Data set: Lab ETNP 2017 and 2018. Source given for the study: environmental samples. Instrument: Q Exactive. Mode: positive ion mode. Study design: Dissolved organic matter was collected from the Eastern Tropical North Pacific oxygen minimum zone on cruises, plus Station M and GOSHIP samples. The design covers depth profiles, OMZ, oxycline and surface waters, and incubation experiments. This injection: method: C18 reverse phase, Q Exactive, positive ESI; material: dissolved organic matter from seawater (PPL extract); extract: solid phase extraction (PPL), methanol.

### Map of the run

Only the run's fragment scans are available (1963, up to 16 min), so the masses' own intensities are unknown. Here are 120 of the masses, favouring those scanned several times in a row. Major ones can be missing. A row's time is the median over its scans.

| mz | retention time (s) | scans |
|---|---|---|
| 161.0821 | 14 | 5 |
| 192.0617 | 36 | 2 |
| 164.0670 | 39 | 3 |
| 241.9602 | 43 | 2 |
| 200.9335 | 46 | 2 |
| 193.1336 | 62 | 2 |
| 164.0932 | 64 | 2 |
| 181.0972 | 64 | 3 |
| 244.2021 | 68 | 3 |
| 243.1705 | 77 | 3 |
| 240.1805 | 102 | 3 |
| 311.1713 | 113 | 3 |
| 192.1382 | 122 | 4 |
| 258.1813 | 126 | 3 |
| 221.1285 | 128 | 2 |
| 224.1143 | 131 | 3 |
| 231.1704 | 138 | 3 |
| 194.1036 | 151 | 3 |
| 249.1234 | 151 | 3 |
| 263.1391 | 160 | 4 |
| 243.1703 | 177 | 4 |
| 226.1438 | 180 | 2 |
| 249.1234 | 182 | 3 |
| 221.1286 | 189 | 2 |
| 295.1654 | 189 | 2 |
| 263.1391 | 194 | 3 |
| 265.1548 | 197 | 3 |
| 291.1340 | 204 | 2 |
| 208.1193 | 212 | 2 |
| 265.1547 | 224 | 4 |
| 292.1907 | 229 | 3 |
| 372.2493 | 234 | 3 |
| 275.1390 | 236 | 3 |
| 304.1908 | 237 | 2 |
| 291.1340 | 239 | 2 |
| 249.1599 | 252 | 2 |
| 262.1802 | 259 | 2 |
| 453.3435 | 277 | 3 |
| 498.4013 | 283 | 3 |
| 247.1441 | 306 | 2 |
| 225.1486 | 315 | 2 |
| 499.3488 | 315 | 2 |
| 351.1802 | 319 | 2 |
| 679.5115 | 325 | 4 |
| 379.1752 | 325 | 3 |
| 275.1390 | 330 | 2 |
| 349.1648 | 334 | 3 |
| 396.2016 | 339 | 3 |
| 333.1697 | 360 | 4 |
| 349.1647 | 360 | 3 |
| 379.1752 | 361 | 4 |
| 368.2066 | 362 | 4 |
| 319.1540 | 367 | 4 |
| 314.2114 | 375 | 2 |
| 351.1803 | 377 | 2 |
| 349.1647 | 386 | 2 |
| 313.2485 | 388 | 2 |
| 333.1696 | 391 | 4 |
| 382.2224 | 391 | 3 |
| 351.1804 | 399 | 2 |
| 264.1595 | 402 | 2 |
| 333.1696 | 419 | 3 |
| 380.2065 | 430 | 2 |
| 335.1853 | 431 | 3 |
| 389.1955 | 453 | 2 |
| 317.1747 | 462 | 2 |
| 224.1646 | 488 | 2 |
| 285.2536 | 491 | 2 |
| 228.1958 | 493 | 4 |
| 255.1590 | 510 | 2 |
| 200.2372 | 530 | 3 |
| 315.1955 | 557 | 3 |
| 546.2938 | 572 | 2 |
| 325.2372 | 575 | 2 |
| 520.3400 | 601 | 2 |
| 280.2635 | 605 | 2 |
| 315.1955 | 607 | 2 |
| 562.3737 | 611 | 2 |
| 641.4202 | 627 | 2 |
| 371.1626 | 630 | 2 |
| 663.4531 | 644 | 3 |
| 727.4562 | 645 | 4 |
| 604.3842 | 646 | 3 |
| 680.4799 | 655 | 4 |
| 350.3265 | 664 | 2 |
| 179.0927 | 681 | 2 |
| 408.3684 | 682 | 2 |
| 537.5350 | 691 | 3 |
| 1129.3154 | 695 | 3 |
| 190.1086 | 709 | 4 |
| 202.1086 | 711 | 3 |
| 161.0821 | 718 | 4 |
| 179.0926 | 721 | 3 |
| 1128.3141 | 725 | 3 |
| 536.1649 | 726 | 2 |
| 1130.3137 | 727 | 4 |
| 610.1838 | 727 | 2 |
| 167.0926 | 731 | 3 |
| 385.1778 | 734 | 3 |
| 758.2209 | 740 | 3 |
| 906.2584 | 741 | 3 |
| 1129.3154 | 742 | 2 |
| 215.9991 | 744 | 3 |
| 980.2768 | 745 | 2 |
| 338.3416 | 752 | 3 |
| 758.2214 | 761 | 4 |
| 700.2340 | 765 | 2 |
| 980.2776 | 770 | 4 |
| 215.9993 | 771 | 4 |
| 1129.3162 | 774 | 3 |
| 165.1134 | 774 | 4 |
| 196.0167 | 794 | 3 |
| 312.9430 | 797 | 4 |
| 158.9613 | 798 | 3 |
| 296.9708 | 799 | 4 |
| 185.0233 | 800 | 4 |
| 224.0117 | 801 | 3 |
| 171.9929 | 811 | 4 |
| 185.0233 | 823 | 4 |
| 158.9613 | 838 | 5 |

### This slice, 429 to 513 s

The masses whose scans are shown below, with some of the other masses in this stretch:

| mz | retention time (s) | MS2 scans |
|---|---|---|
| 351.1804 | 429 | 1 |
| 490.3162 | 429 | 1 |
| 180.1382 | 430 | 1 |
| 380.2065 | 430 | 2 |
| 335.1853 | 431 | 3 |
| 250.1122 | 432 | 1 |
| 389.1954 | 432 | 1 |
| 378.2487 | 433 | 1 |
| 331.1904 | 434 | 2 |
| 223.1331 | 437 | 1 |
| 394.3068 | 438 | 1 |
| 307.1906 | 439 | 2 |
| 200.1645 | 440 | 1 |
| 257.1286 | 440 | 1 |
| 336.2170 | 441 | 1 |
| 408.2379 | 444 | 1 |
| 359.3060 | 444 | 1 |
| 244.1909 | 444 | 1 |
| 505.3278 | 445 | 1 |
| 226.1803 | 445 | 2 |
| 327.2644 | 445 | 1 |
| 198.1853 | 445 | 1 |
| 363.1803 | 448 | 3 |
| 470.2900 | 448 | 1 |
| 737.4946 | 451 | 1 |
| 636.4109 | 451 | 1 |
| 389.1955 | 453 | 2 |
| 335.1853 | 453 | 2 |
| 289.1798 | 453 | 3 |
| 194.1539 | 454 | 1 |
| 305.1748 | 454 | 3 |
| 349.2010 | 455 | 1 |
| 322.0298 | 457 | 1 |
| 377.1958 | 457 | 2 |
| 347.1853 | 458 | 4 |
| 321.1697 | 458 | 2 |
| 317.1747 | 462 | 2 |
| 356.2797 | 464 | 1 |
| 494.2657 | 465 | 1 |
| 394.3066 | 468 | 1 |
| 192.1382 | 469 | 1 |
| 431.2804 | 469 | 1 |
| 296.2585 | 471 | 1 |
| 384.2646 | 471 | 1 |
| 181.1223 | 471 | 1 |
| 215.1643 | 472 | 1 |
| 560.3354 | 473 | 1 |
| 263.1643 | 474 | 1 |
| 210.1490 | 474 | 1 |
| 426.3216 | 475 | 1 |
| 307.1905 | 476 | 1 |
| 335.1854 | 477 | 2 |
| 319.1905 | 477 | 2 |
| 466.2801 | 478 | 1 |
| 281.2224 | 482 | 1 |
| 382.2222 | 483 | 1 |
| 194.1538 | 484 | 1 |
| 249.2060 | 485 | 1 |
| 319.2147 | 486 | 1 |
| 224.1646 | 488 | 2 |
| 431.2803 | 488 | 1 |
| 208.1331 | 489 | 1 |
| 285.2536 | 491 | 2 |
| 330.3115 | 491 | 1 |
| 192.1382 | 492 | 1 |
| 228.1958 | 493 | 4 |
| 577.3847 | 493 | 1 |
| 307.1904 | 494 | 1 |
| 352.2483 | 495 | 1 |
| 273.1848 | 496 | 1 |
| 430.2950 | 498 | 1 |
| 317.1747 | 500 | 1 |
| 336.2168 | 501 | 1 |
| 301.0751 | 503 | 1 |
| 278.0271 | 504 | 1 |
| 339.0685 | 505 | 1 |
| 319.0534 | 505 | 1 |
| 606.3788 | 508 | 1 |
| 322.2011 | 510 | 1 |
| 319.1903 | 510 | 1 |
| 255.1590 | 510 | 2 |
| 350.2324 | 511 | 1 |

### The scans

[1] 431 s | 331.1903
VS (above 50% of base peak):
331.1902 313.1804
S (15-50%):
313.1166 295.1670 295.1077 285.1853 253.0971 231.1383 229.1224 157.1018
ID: Composition C20H27O4+; not identified further. Estimated probability 0.99.
Annotated peaks:
- 331.1902 C20H27O4+ precursor
- 313.1804 C20H25O3+
- 285.1853 C19H25O2+
- 231.1383 C15H19O2+
- 229.1224 C15H17O2+
- 157.1018 C12H13+

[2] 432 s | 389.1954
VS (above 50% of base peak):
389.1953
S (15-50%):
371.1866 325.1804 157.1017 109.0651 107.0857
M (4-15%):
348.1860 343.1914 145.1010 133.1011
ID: Composition C22H29O6+; not identified further. Estimated probability 0.99.
Annotated peaks:
- 389.1953 C22H29O6+ precursor
- 371.1866 C22H27O5+
- 343.1914 C21H27O4+
- 325.1804 C21H25O3+
- 157.1017 C12H13+
- 145.1010 C11H13+
- 133.1011 C10H13+
- 109.0651 C7H9O+
- 107.0857 C8H11+

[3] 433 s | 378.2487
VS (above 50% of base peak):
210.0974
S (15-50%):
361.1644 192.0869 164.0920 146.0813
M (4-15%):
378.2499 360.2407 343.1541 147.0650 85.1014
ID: Likely formula C18H35NO7 ([M+H]+, ion C18H36NO7+). Estimated probability 0.96.
Annotated peaks:
- 378.2499 C18H36NO7+ precursor
- 210.0974 C7H16NO6+
- 192.0869 C7H14NO5+
- 164.0920 C6H14NO4+
- 147.0650 C6H11O4+
- 146.0813 C6H12NO3+
- 85.1014 C6H13+

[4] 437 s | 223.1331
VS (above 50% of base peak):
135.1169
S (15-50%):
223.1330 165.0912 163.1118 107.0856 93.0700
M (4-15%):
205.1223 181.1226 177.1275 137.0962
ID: Likely formula C13H18O3 ([M+H]+, ion C13H19O3+). Estimated probability 0.81.
Annotated peaks:
- 223.1330 C13H19O3+ precursor
- 205.1223 C13H17O2+
- 181.1226 C11H17O2+
- 177.1275 C12H17O+
- 165.0912 C10H13O2+
- 163.1118 C11H15O+
- 137.0962 C9H13O+
- 135.1169 C10H15+
- 107.0856 C8H11+
- 93.0700 C7H9+

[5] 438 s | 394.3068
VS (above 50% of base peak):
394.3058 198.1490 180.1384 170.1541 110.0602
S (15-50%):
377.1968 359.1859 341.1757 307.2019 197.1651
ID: Composition C22H40N3O3+; not identified further. Estimated probability 0.97.
Annotated peaks:
- 394.3058 C22H40N3O3+ precursor
- 307.2019 C17H27N2O3+
- 198.1490 C11H20NO2+
- 197.1651 C11H21N2O+
- 180.1384 C11H18NO+
- 170.1541 C10H20NO+
- 110.0602 C6H8NO+

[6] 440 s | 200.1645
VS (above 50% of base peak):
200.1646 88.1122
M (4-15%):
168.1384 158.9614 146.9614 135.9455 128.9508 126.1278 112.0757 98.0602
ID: Likely formula C11H21NO2 ([M+H]+, ion C11H22NO2+). This scan alone may not settle the call. Estimated probability 0.84.
Annotated peaks:
- 200.1646 C11H22NO2+ precursor
- 168.1384 C10H18NO+
- 126.1278 C8H16N+
- 112.0757 C6H10NO+
- 98.0602 C5H8NO+
- 88.1122 C5H14N+

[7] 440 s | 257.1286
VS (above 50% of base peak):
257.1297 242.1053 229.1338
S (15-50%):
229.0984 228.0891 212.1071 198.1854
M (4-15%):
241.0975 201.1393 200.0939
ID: Composition C15H17N2O2+; not identified further. Estimated probability 1.00.
Annotated peaks:
- 257.1297 C15H17N2O2+ precursor
- 242.1053 C14H14N2O2+•
- 241.0975 C14H13N2O2+
- 229.1338 C14H17N2O+
- 228.0891 C13H12N2O2+•
- 212.1071 C14H14NO+
- 201.1393 C13H17N2+
- 200.0939 C12H12N2O+•

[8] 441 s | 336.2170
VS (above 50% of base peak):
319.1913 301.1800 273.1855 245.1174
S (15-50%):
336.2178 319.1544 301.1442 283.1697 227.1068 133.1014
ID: Composition C19H30NO4+; not identified further. Estimated probability 0.99.
Annotated peaks:
- 336.2178 C19H30NO4+ precursor
- 319.1913 C19H27O4+
- 301.1800 C19H25O3+
- 283.1697 C19H23O2+
- 273.1855 C18H25O2+
- 133.1014 C10H13+

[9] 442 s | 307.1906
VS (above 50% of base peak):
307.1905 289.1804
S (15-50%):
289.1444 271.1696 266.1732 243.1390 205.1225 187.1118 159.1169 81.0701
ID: Composition C18H27O4+; not identified further. Estimated probability 1.00.
Annotated peaks:
- 307.1905 C18H27O4+ precursor
- 289.1804 C18H25O3+
- 271.1696 C18H23O2+
- 243.1390 C16H19O2+
- 205.1225 C13H17O2+
- 187.1118 C13H15O+
- 159.1169 C12H15+
- 81.0701 C6H9+

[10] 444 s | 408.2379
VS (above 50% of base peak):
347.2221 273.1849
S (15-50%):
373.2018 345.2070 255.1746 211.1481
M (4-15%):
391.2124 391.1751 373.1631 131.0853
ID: Likely formula C22H30O6 ([M+NH4]+, ion C22H34NO6+). Estimated probability 0.98.
Annotated peaks:
- 391.2124 C22H31O6+
- 373.2018 C22H29O5+
- 347.2221 C21H31O4+
- 345.2070 C21H29O4+
- 273.1849 C18H25O2+
- 255.1746 C18H23O+
- 211.1481 C16H19+
- 131.0853 C10H11+

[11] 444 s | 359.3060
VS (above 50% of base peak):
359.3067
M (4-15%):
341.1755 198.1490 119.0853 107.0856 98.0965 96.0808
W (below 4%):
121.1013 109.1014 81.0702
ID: Small ions: 121.1013 C9H13+, 119.0853 C9H11+, 109.1014 C8H13+, 107.0856 C8H11+, 98.0965 C6H12N+, 96.0808 C6H10N+, 81.0702 C6H9+.

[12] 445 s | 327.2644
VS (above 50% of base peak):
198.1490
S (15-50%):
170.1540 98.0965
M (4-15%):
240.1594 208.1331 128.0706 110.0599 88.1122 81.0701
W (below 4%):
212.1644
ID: Likely formula C18H34N2O3 ([M+H]+, ion C18H35N2O3+). Estimated probability 0.89.
Annotated peaks:
- 240.1594 C13H22NO3+
- 198.1490 C11H20NO2+
- 170.1540 C10H20NO+
- 128.0706 C6H10NO2+
- 110.0599 C6H8NO+
- 98.0965 C6H12N+
- 88.1122 C5H14N+
- 81.0701 C6H9+

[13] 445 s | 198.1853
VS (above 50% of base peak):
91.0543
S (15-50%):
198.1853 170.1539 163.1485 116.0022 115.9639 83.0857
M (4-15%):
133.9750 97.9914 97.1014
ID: Composition C12H24NO+; not identified further. Estimated probability 0.99.
Annotated peaks:
- 198.1853 C12H24NO+ precursor
- 170.1539 C10H20NO+
- 163.1485 C12H19+
- 97.1014 C7H13+
- 91.0543 C7H7+
- 83.0857 C6H11+

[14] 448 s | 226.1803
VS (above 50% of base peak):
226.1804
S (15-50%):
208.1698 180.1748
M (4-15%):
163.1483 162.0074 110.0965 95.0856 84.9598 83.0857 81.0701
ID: Composition C13H24NO2+; not identified further. Estimated probability 0.99.
Annotated peaks:
- 226.1804 C13H24NO2+ precursor
- 208.1698 C13H22NO+
- 180.1748 C12H22N+
- 163.1483 C12H19+
- 110.0965 C7H12N+
- 95.0856 C7H11+
- 83.0857 C6H11+
- 81.0701 C6H9+

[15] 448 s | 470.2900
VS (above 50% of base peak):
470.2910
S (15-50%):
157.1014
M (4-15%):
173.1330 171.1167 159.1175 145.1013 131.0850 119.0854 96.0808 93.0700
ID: Composition C28H40NO5+; not identified further. Estimated probability 0.99.
Annotated peaks:
- 470.2910 C28H40NO5+ precursor
- 173.1330 C13H17+
- 171.1167 C13H15+
- 159.1175 C12H15+
- 157.1014 C12H13+
- 145.1013 C11H13+
- 131.0850 C10H11+
- 119.0854 C9H11+
- 96.0808 C6H10N+
- 93.0700 C7H9+

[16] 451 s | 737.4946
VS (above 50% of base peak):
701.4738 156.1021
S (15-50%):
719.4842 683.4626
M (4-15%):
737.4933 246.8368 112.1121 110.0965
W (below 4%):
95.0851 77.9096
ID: Best ion formula, uncertain: C40H69N2O10+. Estimated probability 0.79.
Annotated peaks:
- 737.4933 C40H69N2O10+ precursor
- 719.4842 C40H67N2O9+
- 701.4738 C40H65N2O8+
- 683.4626 C40H63N2O7+
- 156.1021 C8H14NO2+
- 112.1121 C7H14N+
- 110.0965 C7H12N+

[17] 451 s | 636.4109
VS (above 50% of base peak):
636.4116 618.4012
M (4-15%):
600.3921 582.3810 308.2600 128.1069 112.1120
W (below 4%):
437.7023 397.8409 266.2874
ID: Neutral losses: H2O to 618.4012. Small ions: 128.1069 C7H14NO+, 112.1120 C7H14N+.

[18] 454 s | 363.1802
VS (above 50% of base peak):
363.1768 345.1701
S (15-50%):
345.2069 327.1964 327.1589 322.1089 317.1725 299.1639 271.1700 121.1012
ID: Neutral losses: H2O to 345.1701, 2 H2O to 327.1589, CH2O2 + H2O to 299.1639. Small ions: 121.1012 C9H13+.

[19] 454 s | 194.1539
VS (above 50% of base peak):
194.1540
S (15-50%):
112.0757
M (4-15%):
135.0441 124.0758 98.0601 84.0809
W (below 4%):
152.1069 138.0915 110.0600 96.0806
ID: Composition C12H20NO+; not identified further. Estimated probability 1.00.
Annotated peaks:
- 194.1540 C12H20NO+ precursor
- 152.1069 C9H14NO+
- 124.0758 C7H10NO+
- 112.0757 C6H10NO+
- 110.0600 C6H8NO+
- 98.0601 C5H8NO+
- 96.0806 C6H10N+
- 84.0809 C5H10N+

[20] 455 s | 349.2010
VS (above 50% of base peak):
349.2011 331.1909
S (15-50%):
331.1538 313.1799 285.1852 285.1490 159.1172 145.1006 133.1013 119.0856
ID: Composition C20H29O5+; not identified further. Estimated probability 1.00.
Annotated peaks:
- 349.2011 C20H29O5+ precursor
- 331.1909 C20H27O4+
- 313.1799 C20H25O3+
- 285.1852 C19H25O2+
- 285.1490 C18H21O3+
- 159.1172 C12H15+
- 145.1006 C11H13+
- 133.1013 C10H13+
- 119.0856 C9H11+

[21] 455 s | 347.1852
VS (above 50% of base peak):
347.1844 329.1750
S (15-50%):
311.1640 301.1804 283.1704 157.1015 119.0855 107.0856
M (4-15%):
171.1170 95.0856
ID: Composition C20H27O5+; not identified further. Estimated probability 1.00.
Annotated peaks:
- 347.1844 C20H27O5+ precursor
- 329.1750 C20H25O4+
- 311.1640 C20H23O3+
- 301.1804 C19H25O3+
- 283.1704 C19H23O2+
- 171.1170 C13H15+
- 157.1015 C12H13+
- 119.0855 C9H11+
- 107.0856 C8H11+
- 95.0856 C7H11+

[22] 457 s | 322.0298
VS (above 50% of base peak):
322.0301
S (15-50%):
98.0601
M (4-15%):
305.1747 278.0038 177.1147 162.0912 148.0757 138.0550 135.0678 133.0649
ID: Ranked ion formulas (unconfirmed): C15H13ClNO3S+ 0.15. Small ions: 98.0601 C5H8NO+.

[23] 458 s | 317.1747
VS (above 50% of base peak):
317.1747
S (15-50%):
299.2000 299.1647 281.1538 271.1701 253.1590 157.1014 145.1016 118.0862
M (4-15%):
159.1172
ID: Likely formula C19H24O4 ([M+H]+, ion C19H25O4+). Estimated probability 0.72.
Annotated peaks:
- 317.1747 C19H25O4+ precursor
- 299.1647 C19H23O3+
- 281.1538 C19H21O2+
- 271.1701 C18H23O2+
- 253.1590 C18H21O+
- 159.1172 C12H15+
- 157.1014 C12H13+
- 145.1016 C11H13+

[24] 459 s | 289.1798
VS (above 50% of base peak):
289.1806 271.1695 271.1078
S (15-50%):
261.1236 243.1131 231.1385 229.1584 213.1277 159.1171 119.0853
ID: Composition C18H25O3+; not identified further. Estimated probability 0.99.
Annotated peaks:
- 289.1806 C18H25O3+ precursor
- 271.1695 C18H23O2+
- 231.1385 C15H19O2+
- 229.1584 C16H21O+
- 213.1277 C15H17O+
- 159.1171 C12H15+
- 119.0853 C9H11+
Structure candidates for C18H24O3 [M+H]+, most likely first:
- 0.10 CC(=O)C=CC=C(C)C=CC1=C(C)C(=O)C(O)CC1(C)C
- 0.05 CC12CCC3C(CCC45CC(=O)CCC34O5)C1CCC2=O
- 0.85 not listed

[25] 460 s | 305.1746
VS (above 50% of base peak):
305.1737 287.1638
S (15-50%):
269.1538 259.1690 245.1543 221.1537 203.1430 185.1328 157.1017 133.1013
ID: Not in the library, but it fragments like parthenolide (C=C1C(=O)OC2C1CCC(C)=CCCC1(C)OC21) offset by +56.0262 = +C3H4O. So [M+H]+ of C18H24O4. Treat the relationship as a lead only.
Annotated peaks:
- 305.1737 C18H25O4+ precursor
- 287.1638 C18H23O3+
- 269.1538 C18H21O2+
- 259.1690 C17H23O2+
- 245.1543 C16H21O2+
- 203.1430 C14H19O+
- 185.1328 C14H17+
- 157.1017 C12H13+
- 133.1013 C10H13+

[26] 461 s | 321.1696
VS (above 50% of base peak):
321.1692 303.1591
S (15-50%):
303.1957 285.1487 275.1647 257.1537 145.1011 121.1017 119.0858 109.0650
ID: Likely formula C18H24O5 ([M+H]+, ion C18H25O5+). Estimated probability 0.90.
Annotated peaks:
- 321.1692 C18H25O5+ precursor
- 303.1591 C18H23O4+
- 285.1487 C18H21O3+
- 275.1647 C17H23O3+
- 257.1537 C17H21O2+
- 145.1011 C11H13+
- 121.1017 C9H13+
- 119.0858 C9H11+
- 109.0650 C7H9O+

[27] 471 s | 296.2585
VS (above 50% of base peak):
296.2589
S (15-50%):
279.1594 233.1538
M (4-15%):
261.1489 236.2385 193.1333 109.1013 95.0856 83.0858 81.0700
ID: Composition C18H34NO2+; not identified further. This scan alone may not settle the call.

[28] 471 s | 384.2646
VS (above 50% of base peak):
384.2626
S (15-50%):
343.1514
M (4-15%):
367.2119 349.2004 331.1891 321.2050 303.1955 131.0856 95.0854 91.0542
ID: Small ions: 131.0856 C10H11+, 95.0854 C7H11+, 91.0542 C7H7+. Possible markers: 91.0542 (benzyl or tropylium).

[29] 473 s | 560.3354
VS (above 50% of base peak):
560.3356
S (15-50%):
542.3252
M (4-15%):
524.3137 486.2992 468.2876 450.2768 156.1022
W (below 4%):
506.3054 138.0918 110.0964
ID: Ranked ion formulas (unconfirmed): C28H51NO8P+ 0.90. If right, neutral C28H50NO8P, [M+H]+. If C28H51NO8P+: assigned ions: 542.3252 C28H49NO7P+, 524.3137 C28H47NO6P+, 486.2992 C25H45NO6P+, 468.2876 C25H43NO5P+, 450.2768 C25H41NO4P+, 156.1022 C8H14NO2+, 138.0918 C8H12NO+, 110.0964 C7H12N+. Neutral losses: H2O to 542.3252, 2 H2O to 524.3137, 3 H2O to 506.3054.

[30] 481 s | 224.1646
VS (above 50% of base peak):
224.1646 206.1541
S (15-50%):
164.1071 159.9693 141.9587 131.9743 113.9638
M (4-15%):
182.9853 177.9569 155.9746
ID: Composition C13H22NO2+; not identified further. This scan alone may not settle the call.

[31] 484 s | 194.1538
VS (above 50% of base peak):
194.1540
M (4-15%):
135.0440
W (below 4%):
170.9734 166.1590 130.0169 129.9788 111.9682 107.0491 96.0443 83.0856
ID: Best ion formula, uncertain: C12H20NO+.

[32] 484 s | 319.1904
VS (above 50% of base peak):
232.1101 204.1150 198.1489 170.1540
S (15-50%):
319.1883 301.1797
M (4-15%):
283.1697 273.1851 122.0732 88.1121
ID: Composition C19H27O4+; not identified further. This scan alone may not settle the call.

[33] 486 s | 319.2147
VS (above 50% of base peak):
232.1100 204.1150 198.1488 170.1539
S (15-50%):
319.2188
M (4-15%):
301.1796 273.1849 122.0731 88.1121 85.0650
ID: Small ions: 170.1539 C10H20NO+, 88.1121 C5H14N+, 85.0650 C5H9O+.

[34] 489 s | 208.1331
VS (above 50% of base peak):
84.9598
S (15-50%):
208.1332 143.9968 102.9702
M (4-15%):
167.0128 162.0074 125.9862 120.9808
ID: Best ion formula, uncertain: C12H18NO2+. Much of the strong signal is not assigned to this ion.

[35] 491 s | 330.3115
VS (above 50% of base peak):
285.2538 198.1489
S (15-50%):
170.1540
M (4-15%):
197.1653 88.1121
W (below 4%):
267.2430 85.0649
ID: Ranked ion formulas (unconfirmed): C18H40N3O2+ 0.20. Neutral losses: C2H7N to 285.2538. Small ions: 170.1540 C10H20NO+, 88.1121 C5H14N+.

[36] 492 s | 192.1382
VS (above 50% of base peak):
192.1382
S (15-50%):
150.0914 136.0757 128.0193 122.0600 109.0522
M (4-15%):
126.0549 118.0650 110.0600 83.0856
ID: Likely formula C12H17NO ([M+H]+, ion C12H18NO+). Estimated probability 0.87.
Annotated peaks:
- 192.1382 C12H18NO+ precursor
- 150.0914 C9H12NO+
- 136.0757 C8H10NO+
- 122.0600 C7H8NO+
- 118.0650 C8H8N+
- 110.0600 C6H8NO+
- 109.0522 C6H7NO+•
- 83.0856 C6H11+

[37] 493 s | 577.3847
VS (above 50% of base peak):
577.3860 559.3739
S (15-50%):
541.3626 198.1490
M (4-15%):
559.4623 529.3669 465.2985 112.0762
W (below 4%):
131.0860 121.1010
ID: Best ion formula, uncertain: C32H53N2O7+. Estimated probability 0.55.
Annotated peaks:
- 577.3860 C32H53N2O7+ precursor
- 559.3739 C32H51N2O6+
- 541.3626 C32H49N2O5+
- 198.1490 C11H20NO2+
- 112.0762 C6H10NO+

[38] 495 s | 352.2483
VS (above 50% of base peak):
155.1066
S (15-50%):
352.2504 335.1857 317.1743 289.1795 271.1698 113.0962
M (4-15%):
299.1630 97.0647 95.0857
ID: Best ion formula, uncertain: C20H34NO4+. Estimated probability 0.69.
Annotated peaks:
- 352.2504 C20H34NO4+ precursor
- 289.1795 C18H25O3+
- 271.1698 C18H23O2+
- 155.1066 C9H15O2+
- 113.0962 C7H13O+
- 97.0647 C6H9O+
- 95.0857 C7H11+

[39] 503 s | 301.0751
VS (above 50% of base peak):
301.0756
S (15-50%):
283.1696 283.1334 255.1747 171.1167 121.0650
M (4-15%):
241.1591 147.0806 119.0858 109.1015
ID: Best ion formula, uncertain: C14H13N4O2S+. This scan alone may not settle the call.

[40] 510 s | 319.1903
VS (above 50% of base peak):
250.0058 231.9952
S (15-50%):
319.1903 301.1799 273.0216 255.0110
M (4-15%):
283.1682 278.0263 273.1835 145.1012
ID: Composition C19H27O4+; not identified further. Much of the strong signal is not assigned to this ion.

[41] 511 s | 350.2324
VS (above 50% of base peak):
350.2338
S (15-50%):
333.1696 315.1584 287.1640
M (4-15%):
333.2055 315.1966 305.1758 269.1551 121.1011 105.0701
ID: Likely formula C20H28O4 ([M+NH4]+, ion C20H32NO4+). Estimated probability 0.77.
Annotated peaks:
- 350.2338 C20H32NO4+ precursor
- 333.2055 C20H29O4+
- 315.1966 C20H27O3+
- 305.1758 C18H25O4+
- 287.1640 C18H23O3+
- 121.1011 C9H13+
- 105.0701 C8H9+

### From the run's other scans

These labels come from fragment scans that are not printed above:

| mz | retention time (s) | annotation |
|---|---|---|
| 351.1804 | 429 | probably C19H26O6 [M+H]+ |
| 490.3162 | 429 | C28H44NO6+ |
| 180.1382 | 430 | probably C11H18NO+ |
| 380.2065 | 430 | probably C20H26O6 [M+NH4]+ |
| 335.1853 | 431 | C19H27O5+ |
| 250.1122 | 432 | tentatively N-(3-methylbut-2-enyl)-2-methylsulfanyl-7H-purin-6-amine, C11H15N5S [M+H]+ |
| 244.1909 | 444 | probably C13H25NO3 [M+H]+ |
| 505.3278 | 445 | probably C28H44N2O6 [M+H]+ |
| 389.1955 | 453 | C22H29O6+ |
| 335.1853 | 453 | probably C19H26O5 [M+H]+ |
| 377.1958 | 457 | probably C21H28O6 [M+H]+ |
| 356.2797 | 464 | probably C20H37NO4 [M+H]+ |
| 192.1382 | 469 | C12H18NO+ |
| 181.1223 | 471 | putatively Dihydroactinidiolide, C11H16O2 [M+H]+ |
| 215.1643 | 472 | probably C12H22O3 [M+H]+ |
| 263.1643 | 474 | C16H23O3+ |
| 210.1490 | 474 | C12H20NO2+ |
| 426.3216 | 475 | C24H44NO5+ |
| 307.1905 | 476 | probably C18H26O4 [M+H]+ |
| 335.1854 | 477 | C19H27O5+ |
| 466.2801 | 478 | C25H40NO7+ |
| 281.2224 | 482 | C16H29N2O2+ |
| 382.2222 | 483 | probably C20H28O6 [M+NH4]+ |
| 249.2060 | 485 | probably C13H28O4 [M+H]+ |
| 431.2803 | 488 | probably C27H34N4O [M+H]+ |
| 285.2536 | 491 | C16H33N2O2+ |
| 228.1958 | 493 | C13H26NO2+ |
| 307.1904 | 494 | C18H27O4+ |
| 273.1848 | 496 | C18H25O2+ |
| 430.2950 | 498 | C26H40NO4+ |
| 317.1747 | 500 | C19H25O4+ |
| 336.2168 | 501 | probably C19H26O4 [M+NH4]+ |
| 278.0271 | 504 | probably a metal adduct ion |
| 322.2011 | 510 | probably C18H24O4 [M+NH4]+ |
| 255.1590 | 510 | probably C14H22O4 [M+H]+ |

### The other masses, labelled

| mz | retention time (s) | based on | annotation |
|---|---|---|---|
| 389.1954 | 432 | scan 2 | C22H29O6+ |
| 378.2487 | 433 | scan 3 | probably C18H35NO7 [M+H]+ |
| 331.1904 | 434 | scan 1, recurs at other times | C20H27O4+ (perhaps background, or a peak's tail) |
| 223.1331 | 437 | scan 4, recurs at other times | probably C13H18O3 [M+H]+ (perhaps background, or a peak's tail) |
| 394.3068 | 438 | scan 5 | C22H40N3O3+ |
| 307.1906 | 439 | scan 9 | C18H27O4+ |
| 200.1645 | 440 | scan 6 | probably C11H21NO2 [M+H]+ |
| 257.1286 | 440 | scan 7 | C15H17N2O2+ |
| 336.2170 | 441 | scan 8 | C19H30NO4+ |
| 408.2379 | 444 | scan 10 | probably C22H30O6 [M+NH4]+ |
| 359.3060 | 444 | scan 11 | unknown |
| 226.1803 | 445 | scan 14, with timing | probably [M+H-H2O]+ of the molecule that gives 244.1909 (C13H25NO3) |
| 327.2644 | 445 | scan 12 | probably C18H34N2O3 [M+H]+ |
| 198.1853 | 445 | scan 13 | C12H24NO+ |
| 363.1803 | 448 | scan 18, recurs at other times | unknown (perhaps background, or a peak's tail) |
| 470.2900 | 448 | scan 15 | C28H40NO5+ |
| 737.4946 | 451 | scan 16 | tentatively C40H69N2O10+ |
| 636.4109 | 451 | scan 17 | unknown |
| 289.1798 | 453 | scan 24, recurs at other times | C18H25O3+ (perhaps background, or a peak's tail) |
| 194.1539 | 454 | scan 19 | C12H20NO+ |
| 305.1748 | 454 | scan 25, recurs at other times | probably C18H24O4 [M+H]+ (perhaps background, or a peak's tail) |
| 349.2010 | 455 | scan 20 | C20H29O5+ |
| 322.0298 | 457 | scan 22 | unknown |
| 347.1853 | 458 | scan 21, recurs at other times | C20H27O5+ (perhaps background, or a peak's tail) |
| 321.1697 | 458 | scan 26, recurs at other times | probably C18H24O5 [M+H]+ (perhaps background, or a peak's tail) |
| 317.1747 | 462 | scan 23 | probably C19H24O4 [M+H]+ |
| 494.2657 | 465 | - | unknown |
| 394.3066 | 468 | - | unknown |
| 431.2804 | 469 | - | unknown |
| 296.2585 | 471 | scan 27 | probably C18H34NO2+ |
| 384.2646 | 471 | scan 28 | unknown |
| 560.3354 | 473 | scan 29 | unknown |
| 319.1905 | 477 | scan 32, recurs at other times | probably C19H27O4+ (perhaps background, or a peak's tail) |
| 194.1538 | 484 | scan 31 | tentatively C12H20NO+ |
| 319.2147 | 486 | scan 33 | unknown |
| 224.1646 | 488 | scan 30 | probably C13H22NO2+ |
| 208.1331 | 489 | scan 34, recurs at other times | tentatively C12H18NO2+ (the spectrum may be mixed) (perhaps background, or a peak's tail) |
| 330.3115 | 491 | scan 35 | unknown |
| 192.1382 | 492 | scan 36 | probably C12H17NO [M+H]+ |
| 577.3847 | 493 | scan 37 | tentatively C32H53N2O7+ |
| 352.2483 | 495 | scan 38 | tentatively C20H34NO4+ |
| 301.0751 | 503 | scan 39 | tentatively C14H13N4O2S+ |
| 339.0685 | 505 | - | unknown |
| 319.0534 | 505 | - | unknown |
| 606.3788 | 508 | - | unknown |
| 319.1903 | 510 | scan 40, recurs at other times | probably C19H27O4+ (the spectrum may be mixed) (perhaps background, or a peak's tail) |
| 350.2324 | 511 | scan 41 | probably C20H28O4 [M+NH4]+ |

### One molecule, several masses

- At 444 s, 2 masses probably come from one molecule, C13H25NO3: 244.1909 [M+H]+ and 226.1803 [M+H-H2O]+.